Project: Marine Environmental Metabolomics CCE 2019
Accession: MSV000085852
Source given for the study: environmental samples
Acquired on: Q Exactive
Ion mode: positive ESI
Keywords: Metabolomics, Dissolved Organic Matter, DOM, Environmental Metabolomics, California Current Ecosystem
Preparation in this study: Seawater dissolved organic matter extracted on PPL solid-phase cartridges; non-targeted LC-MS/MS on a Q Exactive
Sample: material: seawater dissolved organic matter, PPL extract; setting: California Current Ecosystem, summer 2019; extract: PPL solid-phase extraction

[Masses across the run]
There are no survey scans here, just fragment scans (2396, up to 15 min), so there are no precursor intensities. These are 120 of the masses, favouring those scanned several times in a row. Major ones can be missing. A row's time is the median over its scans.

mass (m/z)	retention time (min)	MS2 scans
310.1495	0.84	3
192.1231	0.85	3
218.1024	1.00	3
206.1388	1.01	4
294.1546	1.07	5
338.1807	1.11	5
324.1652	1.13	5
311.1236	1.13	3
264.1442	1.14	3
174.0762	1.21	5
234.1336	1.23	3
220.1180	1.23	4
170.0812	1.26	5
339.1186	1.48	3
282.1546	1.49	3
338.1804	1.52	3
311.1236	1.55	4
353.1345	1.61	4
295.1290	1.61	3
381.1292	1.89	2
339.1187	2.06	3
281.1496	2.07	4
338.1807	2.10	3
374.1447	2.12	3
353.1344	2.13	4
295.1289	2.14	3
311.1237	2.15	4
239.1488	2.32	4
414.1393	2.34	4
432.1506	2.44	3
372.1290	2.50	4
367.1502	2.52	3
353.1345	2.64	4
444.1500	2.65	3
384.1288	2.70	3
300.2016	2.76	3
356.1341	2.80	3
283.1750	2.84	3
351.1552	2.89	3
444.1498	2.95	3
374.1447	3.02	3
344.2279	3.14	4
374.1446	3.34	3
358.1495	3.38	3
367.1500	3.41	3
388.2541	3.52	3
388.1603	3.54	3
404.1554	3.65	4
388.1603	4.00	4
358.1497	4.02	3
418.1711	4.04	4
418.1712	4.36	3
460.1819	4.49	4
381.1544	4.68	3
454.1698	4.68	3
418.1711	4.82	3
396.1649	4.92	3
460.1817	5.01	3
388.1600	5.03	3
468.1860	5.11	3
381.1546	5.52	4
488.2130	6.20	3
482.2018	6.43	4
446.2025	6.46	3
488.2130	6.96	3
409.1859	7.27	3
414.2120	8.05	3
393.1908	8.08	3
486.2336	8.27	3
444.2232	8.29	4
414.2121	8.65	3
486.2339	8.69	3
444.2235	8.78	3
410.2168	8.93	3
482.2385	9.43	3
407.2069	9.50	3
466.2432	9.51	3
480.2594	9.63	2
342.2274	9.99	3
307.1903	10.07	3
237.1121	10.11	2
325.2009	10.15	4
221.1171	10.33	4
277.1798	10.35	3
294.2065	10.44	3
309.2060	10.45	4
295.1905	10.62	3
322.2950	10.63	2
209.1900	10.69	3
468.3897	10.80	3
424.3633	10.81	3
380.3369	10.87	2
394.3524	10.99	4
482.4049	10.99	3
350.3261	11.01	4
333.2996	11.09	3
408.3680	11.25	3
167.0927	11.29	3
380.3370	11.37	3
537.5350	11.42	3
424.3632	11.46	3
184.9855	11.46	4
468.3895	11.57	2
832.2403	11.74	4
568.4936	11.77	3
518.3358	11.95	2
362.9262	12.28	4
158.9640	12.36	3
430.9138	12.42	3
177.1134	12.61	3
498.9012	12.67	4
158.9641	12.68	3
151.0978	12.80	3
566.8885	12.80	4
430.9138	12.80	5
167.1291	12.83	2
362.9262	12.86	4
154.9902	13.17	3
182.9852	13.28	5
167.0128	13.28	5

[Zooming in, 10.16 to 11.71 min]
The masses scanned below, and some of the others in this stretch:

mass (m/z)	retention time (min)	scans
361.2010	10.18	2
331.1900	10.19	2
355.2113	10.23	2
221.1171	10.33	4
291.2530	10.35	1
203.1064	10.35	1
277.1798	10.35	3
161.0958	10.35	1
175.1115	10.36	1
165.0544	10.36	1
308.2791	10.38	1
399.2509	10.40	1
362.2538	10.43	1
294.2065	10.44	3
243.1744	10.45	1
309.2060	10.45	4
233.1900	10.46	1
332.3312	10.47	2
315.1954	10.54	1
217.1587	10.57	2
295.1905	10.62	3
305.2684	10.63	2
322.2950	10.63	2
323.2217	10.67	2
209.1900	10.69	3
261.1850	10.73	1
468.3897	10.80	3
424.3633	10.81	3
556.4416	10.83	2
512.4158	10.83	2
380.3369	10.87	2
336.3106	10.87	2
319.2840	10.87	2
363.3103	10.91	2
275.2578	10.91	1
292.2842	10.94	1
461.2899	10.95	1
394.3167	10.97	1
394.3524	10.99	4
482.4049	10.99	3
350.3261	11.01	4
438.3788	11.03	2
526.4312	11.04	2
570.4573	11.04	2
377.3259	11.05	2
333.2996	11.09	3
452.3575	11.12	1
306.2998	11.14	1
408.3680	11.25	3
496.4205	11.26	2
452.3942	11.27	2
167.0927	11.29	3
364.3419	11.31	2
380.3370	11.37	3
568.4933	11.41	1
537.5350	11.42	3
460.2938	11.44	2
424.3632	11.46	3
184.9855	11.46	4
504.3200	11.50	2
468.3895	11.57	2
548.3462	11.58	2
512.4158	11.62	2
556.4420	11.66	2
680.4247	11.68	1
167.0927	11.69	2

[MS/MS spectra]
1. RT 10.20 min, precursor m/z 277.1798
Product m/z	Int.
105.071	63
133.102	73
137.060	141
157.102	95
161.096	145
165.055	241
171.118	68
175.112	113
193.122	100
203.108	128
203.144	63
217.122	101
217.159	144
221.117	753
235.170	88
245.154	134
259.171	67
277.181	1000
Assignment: Ion formula C17H25O3+; adduct and structure open. Confidence 0.99.
Annotated peaks: 105.071 = C8H9+; 133.102 = C10H13+; 137.060 = C8H9O2+; 157.102 = C12H13+; 161.096 = C11H13O+; 165.055 = C9H9O3+; 171.118 = C13H15+; 175.112 = C12H15O+; 193.122 = C12H17O2+ (C5H8O lost); 203.108 = C13H15O2+ (C4H10O lost); 203.144 = C14H19O+ (C3H6O2 lost); 217.159 = C15H21O+ (C2H4O2 lost); 221.117 = C13H17O3+ (C4H8 lost); 235.170 = C15H23O2+ (C2H2O lost); 245.154 = C16H21O2+ (CH4O lost); 259.171 = C17H23O2+ (H2O lost); 277.181 = precursor

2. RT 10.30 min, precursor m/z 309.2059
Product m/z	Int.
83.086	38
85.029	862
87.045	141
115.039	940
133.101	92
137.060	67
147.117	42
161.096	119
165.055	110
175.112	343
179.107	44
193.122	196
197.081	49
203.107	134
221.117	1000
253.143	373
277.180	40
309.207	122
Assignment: Ion formula C18H29O4+; adduct and structure open. Confidence 0.97.
Annotated peaks: 85.029 = C4H5O2+; 87.045 = C4H7O2+; 115.039 = C5H7O3+; 133.101 = C10H13+; 137.060 = C8H9O2+; 147.117 = C11H15+; 161.096 = C11H13O+; 165.055 = C9H9O3+; 175.112 = C12H15O+; 179.107 = C11H15O2+; 193.122 = C12H17O2+; 197.081 = C10H13O4+; 221.117 = C13H17O3+ (C5H12O lost); 309.207 = precursor

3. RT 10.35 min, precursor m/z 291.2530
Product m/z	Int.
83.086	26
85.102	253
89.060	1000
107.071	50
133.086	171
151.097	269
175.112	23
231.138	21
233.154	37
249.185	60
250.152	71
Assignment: C16H35O4+; most likely C16H34O4 as [M+H]+. No structure assigned. Confidence 0.98. Likely class: Organooxygen compounds.
Annotated peaks: 85.102 = C6H13+; 107.071 = C4H11O3+; 151.097 = C6H15O4+

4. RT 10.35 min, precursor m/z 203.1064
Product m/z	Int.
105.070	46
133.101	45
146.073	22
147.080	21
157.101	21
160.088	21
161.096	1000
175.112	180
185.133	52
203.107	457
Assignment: Ion formula C13H15O2+; adduct and structure open. Confidence 1.00.
Annotated peaks: 105.070 = C8H9+ (C5H6O2 lost); 133.101 = C10H13+ (C3H2O2 lost); 161.096 = C11H13O+ (C2H2O lost); 175.112 = C12H15O+ (CO lost); 203.107 = precursor

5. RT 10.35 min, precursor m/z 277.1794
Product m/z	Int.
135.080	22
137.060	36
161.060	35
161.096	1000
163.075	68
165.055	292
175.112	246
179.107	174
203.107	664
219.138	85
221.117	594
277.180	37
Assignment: Ion formula C17H25O3+; adduct and structure open. Confidence 1.00.
Chance of each structure for C17H24O3 [M+H]+: CC(C)(C)C1=CC(=CC(=O)CO)C=C(C(C)(C)C)C1=O, p=0.10; something else, p=0.90
Annotated peaks: 161.096 = C11H13O+; 163.075 = C10H11O2+; 165.055 = C9H9O3+; 175.112 = C12H15O+; 179.107 = C11H15O2+ (C6H10O lost); 203.107 = C13H15O2+ (C4H10O lost); 219.138 = C14H19O2+ (C3H6O lost); 221.117 = C13H17O3+ (C4H8 lost); 277.180 = precursor

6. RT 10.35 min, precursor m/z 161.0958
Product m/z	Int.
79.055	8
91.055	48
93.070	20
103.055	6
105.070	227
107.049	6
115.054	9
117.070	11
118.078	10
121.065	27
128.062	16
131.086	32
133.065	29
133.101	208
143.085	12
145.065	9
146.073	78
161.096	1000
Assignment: Level 3: related to the [M+H]+ ion of 4-Phenyl-3-buten-2-one, CC(=O)C=Cc1ccccc1, with +CH2 (+14.0157 Da). Ion C11H13O+, neutral C11H12O. Likely change: one more CH2 (methylated form or homolog). The link is tentative.
Annotated peaks: 79.055 = C6H7+ (C5H6O lost); 91.055 = C7H7+ (C4H6O lost); 93.070 = C7H9+ (C4H4O lost); 103.055 = C8H7+ (C3H6O lost); 105.070 = C8H9+ (C3H4O lost); 107.049 = C7H7O+ (C4H6 lost); 115.054 = C9H7+ (C2H6O lost); 117.070 = C9H9+ (C2H4O lost); 121.065 = C8H9O+ (C3H4 lost); 131.086 = C10H11+ (CH2O lost); 133.101 = C10H13+ (CO lost); 143.085 = C11H11+ (H2O lost); 145.065 = C10H9O+ (CH4 lost); 146.073 = C10H10O+•; 161.096 = precursor

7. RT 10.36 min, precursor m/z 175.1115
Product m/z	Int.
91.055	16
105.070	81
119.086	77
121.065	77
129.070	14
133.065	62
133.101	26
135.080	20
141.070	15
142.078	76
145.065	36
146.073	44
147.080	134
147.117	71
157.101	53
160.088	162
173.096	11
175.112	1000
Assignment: Ion formula C12H15O+; adduct and structure open. Confidence 1.00.
Annotated peaks: 91.055 = C7H7+ (C5H8O lost); 105.070 = C8H9+ (C4H6O lost); 119.086 = C9H11+ (C3H4O lost); 121.065 = C8H9O+ (C4H6 lost); 129.070 = C10H9+ (C2H6O lost); 133.065 = C9H9O+ (C3H6 lost); 133.101 = C10H13+ (C2H2O lost); 135.080 = C9H11O+ (C3H4 lost); 141.070 = C11H9+; 142.078 = C11H10+•; 145.065 = C10H9O+ (C2H6 lost); 146.073 = C10H10O+•; 147.080 = C10H11O+ (C2H4 lost); 147.117 = C11H15+ (CO lost); 157.101 = C12H13+ (H2O lost); 160.088 = C11H12O+•; 175.112 = precursor

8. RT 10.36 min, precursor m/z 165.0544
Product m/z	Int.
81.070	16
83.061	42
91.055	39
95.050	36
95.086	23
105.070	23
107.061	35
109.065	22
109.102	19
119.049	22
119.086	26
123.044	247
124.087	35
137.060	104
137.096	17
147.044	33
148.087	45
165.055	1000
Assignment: Ion formula C9H9O3+; adduct and structure open. Confidence 1.00.
Annotated peaks: 81.070 = C6H9+ (C3O3 lost); 91.055 = C7H7+ (C2H2O3 lost); 95.050 = C6H7O+ (C3H2O2 lost); 109.065 = C7H9O+ (C2O2 lost); 119.049 = C8H7O+ (CH2O2 lost); 123.044 = C7H7O2+ (C2H2O lost); 137.060 = C8H9O2+ (CO lost); 147.044 = C9H7O2+ (H2O lost); 165.055 = precursor

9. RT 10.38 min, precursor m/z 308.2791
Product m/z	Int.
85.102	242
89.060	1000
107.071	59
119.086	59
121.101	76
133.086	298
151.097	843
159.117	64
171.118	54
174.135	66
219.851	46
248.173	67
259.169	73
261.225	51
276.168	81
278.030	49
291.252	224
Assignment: Appears at about the same time as scan 3, and together they fit one molecule, C16H34O4, as [M+H]+ there and [M+NH4]+ here. [M+NH4]+ of C16H34O4; a weak lead is 2-[2-(2-decoxyethoxy)ethoxy]ethanol, CCCCCCCCCCOCCOCCOCCO or something close to it. Confidence 0.55. Likely class: Organooxygen compounds.
Annotated peaks: 85.102 = C6H13+; 107.071 = C4H11O3+; 119.086 = C9H11+; 121.101 = C9H13+; 151.097 = C6H15O4+

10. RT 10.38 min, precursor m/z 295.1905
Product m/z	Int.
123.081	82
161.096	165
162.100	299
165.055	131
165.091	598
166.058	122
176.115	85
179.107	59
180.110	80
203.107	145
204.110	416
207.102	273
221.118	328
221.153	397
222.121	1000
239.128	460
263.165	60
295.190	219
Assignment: C17H27O4+; most likely C17H26O4 as [M+H]+. No structure assigned.

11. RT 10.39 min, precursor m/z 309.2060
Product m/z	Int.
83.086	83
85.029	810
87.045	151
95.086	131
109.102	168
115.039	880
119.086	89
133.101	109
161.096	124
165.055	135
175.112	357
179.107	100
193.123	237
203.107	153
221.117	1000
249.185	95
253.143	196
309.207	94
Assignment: C18H29O4+; most likely C18H28O4 as [M+H]+. No structure assigned. Confidence 0.86.
Annotated peaks: 83.086 = C6H11+; 85.029 = C4H5O2+; 87.045 = C4H7O2+; 95.086 = C7H11+; 109.102 = C8H13+; 115.039 = C5H7O3+; 119.086 = C9H11+; 133.101 = C10H13+; 161.096 = C11H13O+; 165.055 = C9H9O3+; 175.112 = C12H15O+; 179.107 = C11H15O2+; 193.123 = C12H17O2+; 221.117 = C13H17O3+ (C5H12O lost); 249.185 = C16H25O2+ (C2H4O2 lost); 253.143 = C14H21O4+ (C4H8 lost); 309.207 = precursor

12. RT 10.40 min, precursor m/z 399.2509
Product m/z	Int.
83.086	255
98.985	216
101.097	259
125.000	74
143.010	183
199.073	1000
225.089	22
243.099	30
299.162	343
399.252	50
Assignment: Putatively Tri(butoxyethyl)phosphate (C18H39O7P, [M+H]+): CCCCOCCOP(=O)(OCCOCCCC)OCCOCCCC Regioisomers cannot be ruled out by MS2. Compound class: Organic acids and derivatives > Organic phosphoric acids and derivatives.
Annotated peaks: 83.086 = C6H11+; 98.985 = H4O4P+; 101.097 = C6H13O+; 125.000 = C2H6O4P+; 143.010 = C2H8O5P+; 199.073 = C6H16O5P+; 225.089 = C8H18O5P+; 243.099 = C8H20O6P+; 299.162 = C12H28O6P+; 399.252 = precursor

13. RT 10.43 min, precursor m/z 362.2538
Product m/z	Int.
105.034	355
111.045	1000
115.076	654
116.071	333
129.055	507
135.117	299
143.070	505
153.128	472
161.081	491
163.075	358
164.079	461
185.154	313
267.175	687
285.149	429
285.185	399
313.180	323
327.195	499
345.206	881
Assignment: Ion formula C18H36NO6+; adduct and structure open. Confidence 0.91.
Annotated peaks: 105.034 = C7H5O+; 111.045 = C6H7O2+; 115.076 = C6H11O2+; 129.055 = C6H9O3+; 135.117 = C10H15+; 143.070 = C7H11O3+; 153.128 = C10H17O+; 161.081 = C7H13O4+; 163.075 = C10H11O2+; 185.154 = C11H21O2+

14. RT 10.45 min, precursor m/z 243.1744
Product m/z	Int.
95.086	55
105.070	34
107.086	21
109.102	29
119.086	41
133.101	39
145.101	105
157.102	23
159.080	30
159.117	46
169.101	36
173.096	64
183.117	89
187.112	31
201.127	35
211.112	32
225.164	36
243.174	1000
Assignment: Ion formula C17H23O+; adduct and structure open. Confidence 1.00.
Annotated peaks: 95.086 = C7H11+; 105.070 = C8H9+; 107.086 = C8H11+; 109.102 = C8H13+; 119.086 = C9H11+; 133.101 = C10H13+; 145.101 = C11H13+ (C6H10O lost); 157.102 = C12H13+ (C5H10O lost); 159.080 = C11H11O+ (C6H12 lost); 159.117 = C12H15+ (C5H8O lost); 173.096 = C12H13O+ (C5H10 lost); 183.117 = C14H15+ (C3H8O lost); 187.112 = C13H15O+ (C4H8 lost); 201.127 = C14H17O+ (C3H6 lost); 225.164 = C17H21+ (H2O lost); 243.174 = precursor

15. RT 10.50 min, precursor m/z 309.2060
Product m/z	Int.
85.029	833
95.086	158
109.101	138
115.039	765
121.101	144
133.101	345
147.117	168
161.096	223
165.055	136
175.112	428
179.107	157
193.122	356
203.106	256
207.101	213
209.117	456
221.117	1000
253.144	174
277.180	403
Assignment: C18H29O4+; most likely C18H28O4 as [M+H]+. No structure assigned. Confidence 0.85.
Annotated peaks: 85.029 = C4H5O2+; 95.086 = C7H11+; 109.101 = C8H13+; 115.039 = C5H7O3+; 121.101 = C9H13+; 133.101 = C10H13+; 147.117 = C11H15+; 161.096 = C11H13O+; 165.055 = C9H9O3+; 175.112 = C12H15O+; 179.107 = C11H15O2+; 193.122 = C12H17O2+; 253.144 = C14H21O4+ (C4H8 lost); 277.180 = C17H25O3+ (CH4O lost)

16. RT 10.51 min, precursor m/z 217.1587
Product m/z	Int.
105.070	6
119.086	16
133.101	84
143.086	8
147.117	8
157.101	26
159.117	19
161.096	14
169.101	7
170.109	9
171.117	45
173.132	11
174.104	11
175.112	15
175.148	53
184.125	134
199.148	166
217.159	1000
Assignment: Ion formula C15H21O+; adduct and structure open. Confidence 1.00.
Annotated peaks: 119.086 = C9H11+ (C6H10O lost); 133.101 = C10H13+ (C5H8O lost); 143.086 = C11H11+ (C4H10O lost); 147.117 = C11H15+ (C4H6O lost); 157.101 = C12H13+ (C3H8O lost); 159.117 = C12H15+ (C3H6O lost); 161.096 = C11H13O+ (C4H8 lost); 169.101 = C13H13+; 171.117 = C13H15+ (C2H6O lost); 175.112 = C12H15O+ (C3H6 lost); 175.148 = C13H19+ (C2H2O lost); 184.125 = C14H16+•; 199.148 = C15H19+ (H2O lost); 217.159 = precursor

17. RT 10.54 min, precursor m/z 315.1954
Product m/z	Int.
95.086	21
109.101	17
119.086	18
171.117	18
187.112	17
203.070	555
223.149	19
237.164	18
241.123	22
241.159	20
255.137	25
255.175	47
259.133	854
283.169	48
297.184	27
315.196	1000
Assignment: Ion formula C20H27O3+; adduct and structure open. Confidence 1.00.
Annotated peaks: 203.070 = C12H11O3+; 255.175 = C18H23O+ (C2H4O2 lost); 259.133 = C16H19O3+ (C4H8 lost); 283.169 = C19H23O2+ (CH4O lost); 315.196 = precursor

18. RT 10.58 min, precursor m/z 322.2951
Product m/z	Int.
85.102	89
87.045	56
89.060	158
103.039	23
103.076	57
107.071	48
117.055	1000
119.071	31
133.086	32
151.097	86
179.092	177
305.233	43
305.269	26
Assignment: [M+NH4]+ of C17H36O4; a weak lead is 2-[2-(2-undecoxyethoxy)ethoxy]ethanol, CCCCCCCCCCCOCCOCCOCCO or something close to it. Confidence 0.52. Likely class: Organooxygen compounds.
Chance of each structure for C17H36O4 [M+NH4]+: 2-[2-(2-undecoxyethoxy)ethoxy]ethanol, CCCCCCCCCCCOCCOCCOCCO, p=0.35; something else, p=0.65
Annotated peaks: 85.102 = C6H13+; 87.045 = C4H7O2+; 103.076 = C5H11O2+; 107.071 = C4H11O3+; 117.055 = C5H9O3+; 151.097 = C6H15O4+

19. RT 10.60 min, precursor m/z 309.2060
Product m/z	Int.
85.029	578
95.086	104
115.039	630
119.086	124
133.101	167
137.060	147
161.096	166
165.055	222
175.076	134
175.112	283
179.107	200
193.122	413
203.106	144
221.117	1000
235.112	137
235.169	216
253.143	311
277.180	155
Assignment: C18H29O4+; most likely C18H28O4 as [M+H]+. No structure assigned. Confidence 0.85.
Annotated peaks: 85.029 = C4H5O2+; 95.086 = C7H11+; 115.039 = C5H7O3+; 119.086 = C9H11+; 133.101 = C10H13+; 137.060 = C8H9O2+; 161.096 = C11H13O+; 165.055 = C9H9O3+; 175.112 = C12H15O+; 179.107 = C11H15O2+; 193.122 = C12H17O2+; 221.117 = C13H17O3+ (C5H12O lost); 277.180 = C17H25O3+ (CH4O lost)

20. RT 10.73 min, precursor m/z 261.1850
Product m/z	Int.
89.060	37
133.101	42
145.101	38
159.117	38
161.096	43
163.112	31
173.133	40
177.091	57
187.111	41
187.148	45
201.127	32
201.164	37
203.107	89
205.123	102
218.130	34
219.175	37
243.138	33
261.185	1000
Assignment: Ion formula C17H25O2+; adduct and structure open. Confidence 0.99.
Annotated peaks: 133.101 = C10H13+; 145.101 = C11H13+; 159.117 = C12H15+; 161.096 = C11H13O+; 163.112 = C11H15O+ (C6H10O lost); 173.133 = C13H17+ (C4H8O2 lost); 177.091 = C11H13O2+ (C6H12 lost); 187.148 = C14H19+ (C3H6O2 lost); 201.127 = C14H17O+ (C3H8O lost); 201.164 = C15H21+ (C2H4O2 lost); 203.107 = C13H15O2+ (C4H10 lost); 205.123 = C13H17O2+ (C4H8 lost); 218.130 = C14H18O2+•; 219.175 = C15H23O+ (C2H2O lost); 261.185 = precursor

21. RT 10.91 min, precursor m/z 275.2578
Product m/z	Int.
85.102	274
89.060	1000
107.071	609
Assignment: Ion formula C16H35O3+; adduct and structure open. Confidence 1.00. Likely class: Organooxygen compounds.
Annotated peaks: 85.102 = C6H13+; 107.071 = C4H11O3+

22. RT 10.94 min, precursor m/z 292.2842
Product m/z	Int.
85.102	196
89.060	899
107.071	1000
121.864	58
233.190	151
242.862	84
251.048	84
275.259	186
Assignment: [M+NH4]+ of C16H34O3; a weak lead is 2-(2-dodecoxyethoxy)ethanol, CCCCCCCCCCCCOCCOCCO or something close to it. Confidence 0.53. Likely class: Organooxygen compounds.
Annotated peaks: 85.102 = C6H13+; 107.071 = C4H11O3+; 275.259 = C16H35O3+ (NH3 lost)

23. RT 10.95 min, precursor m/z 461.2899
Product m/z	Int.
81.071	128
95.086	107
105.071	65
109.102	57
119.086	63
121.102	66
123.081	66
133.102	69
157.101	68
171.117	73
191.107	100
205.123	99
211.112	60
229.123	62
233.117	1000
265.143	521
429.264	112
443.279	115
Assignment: Ion formula probably C27H41O6+. Confidence 0.89.
Annotated peaks: 81.071 = C6H9+; 95.086 = C7H11+; 105.071 = C8H9+; 109.102 = C8H13+; 119.086 = C9H11+; 121.102 = C9H13+; 123.081 = C8H11O+; 133.102 = C10H13+; 157.101 = C12H13+; 171.117 = C13H15+; 191.107 = C12H15O2+; 205.123 = C13H17O2+; 211.112 = C15H15O+; 229.123 = C15H17O2+; 233.117 = C14H17O3+; 265.143 = C15H21O4+; 429.264 = C26H37O5+ (CH4O lost); 443.279 = C27H39O5+ (H2O lost)

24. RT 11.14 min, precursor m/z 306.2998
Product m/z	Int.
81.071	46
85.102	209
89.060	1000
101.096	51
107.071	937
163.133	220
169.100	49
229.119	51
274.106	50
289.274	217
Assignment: C17H40NO3+; most likely C17H36O3 as [M+NH4]+. No structure assigned. Confidence 0.91. Likely class: Organooxygen compounds.
Chance of each structure for C17H36O3 [M+NH4]+: 2-(2-tridecoxyethoxy)ethanol, CCCCCCCCCCCCCOCCOCCO, p=0.16; 2-[2-(11-methyldodecoxy)ethoxy]ethanol, CC(C)CCCCCCCCCCOCCOCCO, p=0.08; CCC(C)CCCCCCCCCOCCOCCO (in silico), p=0.03; something else, p=0.73
Annotated peaks: 81.071 = C6H9+; 85.102 = C6H13+; 101.096 = C6H13O+; 107.071 = C4H11O3+; 163.133 = C8H19O3+; 289.274 = C17H37O3+ (NH3 lost)

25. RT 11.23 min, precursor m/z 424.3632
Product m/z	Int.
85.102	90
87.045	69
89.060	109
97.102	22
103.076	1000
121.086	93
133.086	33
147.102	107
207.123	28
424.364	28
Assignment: C22H50NO6+; most likely C22H46O6 as [M+NH4]+. No structure assigned. Confidence 0.97. Likely class: Organooxygen compounds.
Annotated peaks: 85.102 = C6H13+; 87.045 = C4H7O2+; 103.076 = C5H11O2+; 121.086 = C5H13O3+; 147.102 = C7H15O3+; 424.364 = precursor

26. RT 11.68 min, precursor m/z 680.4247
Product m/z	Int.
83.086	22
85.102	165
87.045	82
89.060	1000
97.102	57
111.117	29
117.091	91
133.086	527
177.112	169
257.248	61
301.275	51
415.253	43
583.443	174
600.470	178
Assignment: [M+NH4]+ of C30H62O13S; a weak lead is CCCCCCCCCCCCOCCOCCOCCOCCOCCOCCOCCOCCOCCOS(=O)(=O)O or something close to it. Confidence 0.58. Likely class: Organic sulfuric acids and derivatives.
Annotated peaks: 85.102 = C6H13+; 87.045 = C4H7O2+; 89.060 = C4H9O2+; 97.102 = C7H13+; 117.091 = C6H13O2+; 133.086 = C6H13O3+; 177.112 = C8H17O4+; 257.248 = C16H33O2+; 301.275 = C18H37O3+; 583.443 = C30H63O10+ (H3NO3S lost)

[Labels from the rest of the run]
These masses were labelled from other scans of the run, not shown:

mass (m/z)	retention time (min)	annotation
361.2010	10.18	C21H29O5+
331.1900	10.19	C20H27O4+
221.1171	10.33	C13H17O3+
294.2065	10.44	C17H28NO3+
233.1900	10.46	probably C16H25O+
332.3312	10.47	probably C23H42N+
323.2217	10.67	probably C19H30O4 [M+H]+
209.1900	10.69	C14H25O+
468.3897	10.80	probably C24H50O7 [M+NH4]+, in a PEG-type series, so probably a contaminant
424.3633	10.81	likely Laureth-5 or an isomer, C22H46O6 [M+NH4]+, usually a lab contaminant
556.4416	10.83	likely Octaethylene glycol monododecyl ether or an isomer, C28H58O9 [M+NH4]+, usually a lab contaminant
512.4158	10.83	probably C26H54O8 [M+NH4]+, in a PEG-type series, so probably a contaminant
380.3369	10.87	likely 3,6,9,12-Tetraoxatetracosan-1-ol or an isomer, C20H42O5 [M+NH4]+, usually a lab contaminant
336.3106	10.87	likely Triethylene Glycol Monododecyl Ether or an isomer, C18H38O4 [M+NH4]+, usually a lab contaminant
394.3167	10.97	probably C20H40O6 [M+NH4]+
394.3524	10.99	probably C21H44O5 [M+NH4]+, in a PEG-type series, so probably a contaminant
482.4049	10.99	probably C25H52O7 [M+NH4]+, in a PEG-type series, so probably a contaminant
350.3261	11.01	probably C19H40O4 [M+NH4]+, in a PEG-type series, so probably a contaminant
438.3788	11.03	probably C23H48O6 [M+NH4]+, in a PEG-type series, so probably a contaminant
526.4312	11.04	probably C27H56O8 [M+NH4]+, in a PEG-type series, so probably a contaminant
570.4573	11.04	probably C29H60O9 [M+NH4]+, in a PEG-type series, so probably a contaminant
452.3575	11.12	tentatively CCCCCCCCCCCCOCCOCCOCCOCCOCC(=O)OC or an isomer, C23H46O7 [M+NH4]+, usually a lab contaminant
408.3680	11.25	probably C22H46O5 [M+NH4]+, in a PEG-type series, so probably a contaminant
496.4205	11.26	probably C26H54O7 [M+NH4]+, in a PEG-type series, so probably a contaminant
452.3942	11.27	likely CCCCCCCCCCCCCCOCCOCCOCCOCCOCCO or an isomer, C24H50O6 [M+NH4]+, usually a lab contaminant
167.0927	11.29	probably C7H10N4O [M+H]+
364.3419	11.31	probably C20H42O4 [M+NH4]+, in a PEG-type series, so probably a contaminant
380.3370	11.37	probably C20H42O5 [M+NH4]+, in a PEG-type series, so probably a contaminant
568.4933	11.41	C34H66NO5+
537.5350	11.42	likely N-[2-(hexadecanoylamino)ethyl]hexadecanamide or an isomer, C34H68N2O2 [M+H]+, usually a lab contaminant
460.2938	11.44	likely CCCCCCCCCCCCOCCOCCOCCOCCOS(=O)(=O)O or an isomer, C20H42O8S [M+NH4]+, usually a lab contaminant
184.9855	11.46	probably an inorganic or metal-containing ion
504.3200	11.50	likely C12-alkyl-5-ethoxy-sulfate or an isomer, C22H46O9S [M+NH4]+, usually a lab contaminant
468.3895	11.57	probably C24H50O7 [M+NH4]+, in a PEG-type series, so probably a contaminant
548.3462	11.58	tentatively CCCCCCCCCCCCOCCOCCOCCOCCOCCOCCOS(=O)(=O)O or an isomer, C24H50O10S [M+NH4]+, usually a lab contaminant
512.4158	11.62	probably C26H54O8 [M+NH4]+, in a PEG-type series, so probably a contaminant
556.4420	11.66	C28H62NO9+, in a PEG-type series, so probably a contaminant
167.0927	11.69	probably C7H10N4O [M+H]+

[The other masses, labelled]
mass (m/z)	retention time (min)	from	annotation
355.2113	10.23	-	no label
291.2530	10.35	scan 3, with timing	probably [M+H]+ of the molecule that gives 308.2791 (tentatively 2-[2-(2-decoxyethoxy)ethoxy]ethanol or an isomer), usually a lab contaminant
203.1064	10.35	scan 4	C13H15O2+
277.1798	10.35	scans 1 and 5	C17H25O3+
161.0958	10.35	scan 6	probably C11H12O [M+H]+
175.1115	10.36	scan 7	C12H15O+
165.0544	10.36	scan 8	C9H9O3+
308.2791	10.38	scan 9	tentatively 2-[2-(2-decoxyethoxy)ethoxy]ethanol or an isomer, C16H34O4 [M+NH4]+, usually a lab contaminant
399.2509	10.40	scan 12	putatively Tri(butoxyethyl)phosphate, C18H39O7P [M+H]+, usually a lab contaminant
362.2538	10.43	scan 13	C18H36NO6+
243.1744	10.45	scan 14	C17H23O+
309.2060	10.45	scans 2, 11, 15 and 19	probably C18H28O4 [M+H]+
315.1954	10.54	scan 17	C20H27O3+
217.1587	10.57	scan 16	C15H21O+
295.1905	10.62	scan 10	probably C17H26O4 [M+H]+
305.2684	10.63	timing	probably [M+H]+ of the molecule that gives 322.2950 (tentatively 2-[2-(2-undecoxyethoxy)ethoxy]ethanol or an isomer), usually a lab contaminant
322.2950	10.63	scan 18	tentatively 2-[2-(2-undecoxyethoxy)ethoxy]ethanol or an isomer, C17H36O4 [M+NH4]+, usually a lab contaminant
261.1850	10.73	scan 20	C17H25O2+
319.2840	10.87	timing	probably [M+H]+ of the molecule that gives 336.3106 (likely Triethylene Glycol Monododecyl Ether or an isomer), usually a lab contaminant
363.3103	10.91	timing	probably [M+H]+ of the molecule that gives 380.3369 (likely 3,6,9,12-Tetraoxatetracosan-1-ol or an isomer), usually a lab contaminant
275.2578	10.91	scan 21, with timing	probably [M+H]+ of the molecule that gives 292.2842 (tentatively 2-(2-dodecoxyethoxy)ethanol or an isomer), usually a lab contaminant
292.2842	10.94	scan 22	tentatively 2-(2-dodecoxyethoxy)ethanol or an isomer, C16H34O3 [M+NH4]+, usually a lab contaminant
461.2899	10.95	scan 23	tentatively C27H41O6+
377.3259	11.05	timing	probably [M+H]+ of the molecule that gives 394.3524 (C21H44O5), in a PEG-type series, so probably a contaminant
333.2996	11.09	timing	probably [M+H]+ of the molecule that gives 350.3261 (C19H40O4), in a PEG-type series, so probably a contaminant
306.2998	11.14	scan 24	probably C17H36O3 [M+NH4]+, in a PEG-type series, so probably a contaminant
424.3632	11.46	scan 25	probably C22H46O6 [M+NH4]+, in a PEG-type series, so probably a contaminant
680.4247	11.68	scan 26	tentatively CCCCCCCCCCCCOCCOCCOCCOCCOCCOCCOCCOCCOCCOS(=O)(=O)O or an isomer, C30H62O13S [M+NH4]+, usually a lab contaminant

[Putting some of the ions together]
- At 10.38 min, 2 masses probably come from one molecule, tentatively 2-[2-(2-decoxyethoxy)ethoxy]ethanol or an isomer (C16H34O4), usually a lab contaminant: 308.2791 [M+NH4]+ and 291.2530 [M+H]+.
- At 10.63 min, 2 masses probably come from one molecule, tentatively 2-[2-(2-undecoxyethoxy)ethoxy]ethanol or an isomer (C17H36O4), usually a lab contaminant: 322.2950 [M+NH4]+ and 305.2684 [M+H]+.
- At 10.87 min, 2 masses probably come from one molecule, likely 3,6,9,12-Tetraoxatetracosan-1-ol or an isomer (C20H42O5), usually a lab contaminant: 380.3369 [M+NH4]+ and 363.3103 [M+H]+.
- At 10.87 min, 2 masses probably come from one molecule, likely Triethylene Glycol Monododecyl Ether or an isomer (C18H38O4), usually a lab contaminant: 336.3106 [M+NH4]+ and 319.2840 [M+H]+.
- At 10.94 min, 2 masses probably come from one molecule, tentatively 2-(2-dodecoxyethoxy)ethanol or an isomer (C16H34O3), usually a lab contaminant: 292.2842 [M+NH4]+ and 275.2578 [M+H]+.
- At 10.99 min, 2 masses probably come from one molecule, C21H44O5, in a PEG-type series, so probably a contaminant: 394.3524 [M+NH4]+ and 377.3259 [M+H]+.
- At 11.01 min, 2 masses probably come from one molecule, C19H40O4, in a PEG-type series, so probably a contaminant: 350.3261 [M+NH4]+ and 333.2996 [M+H]+.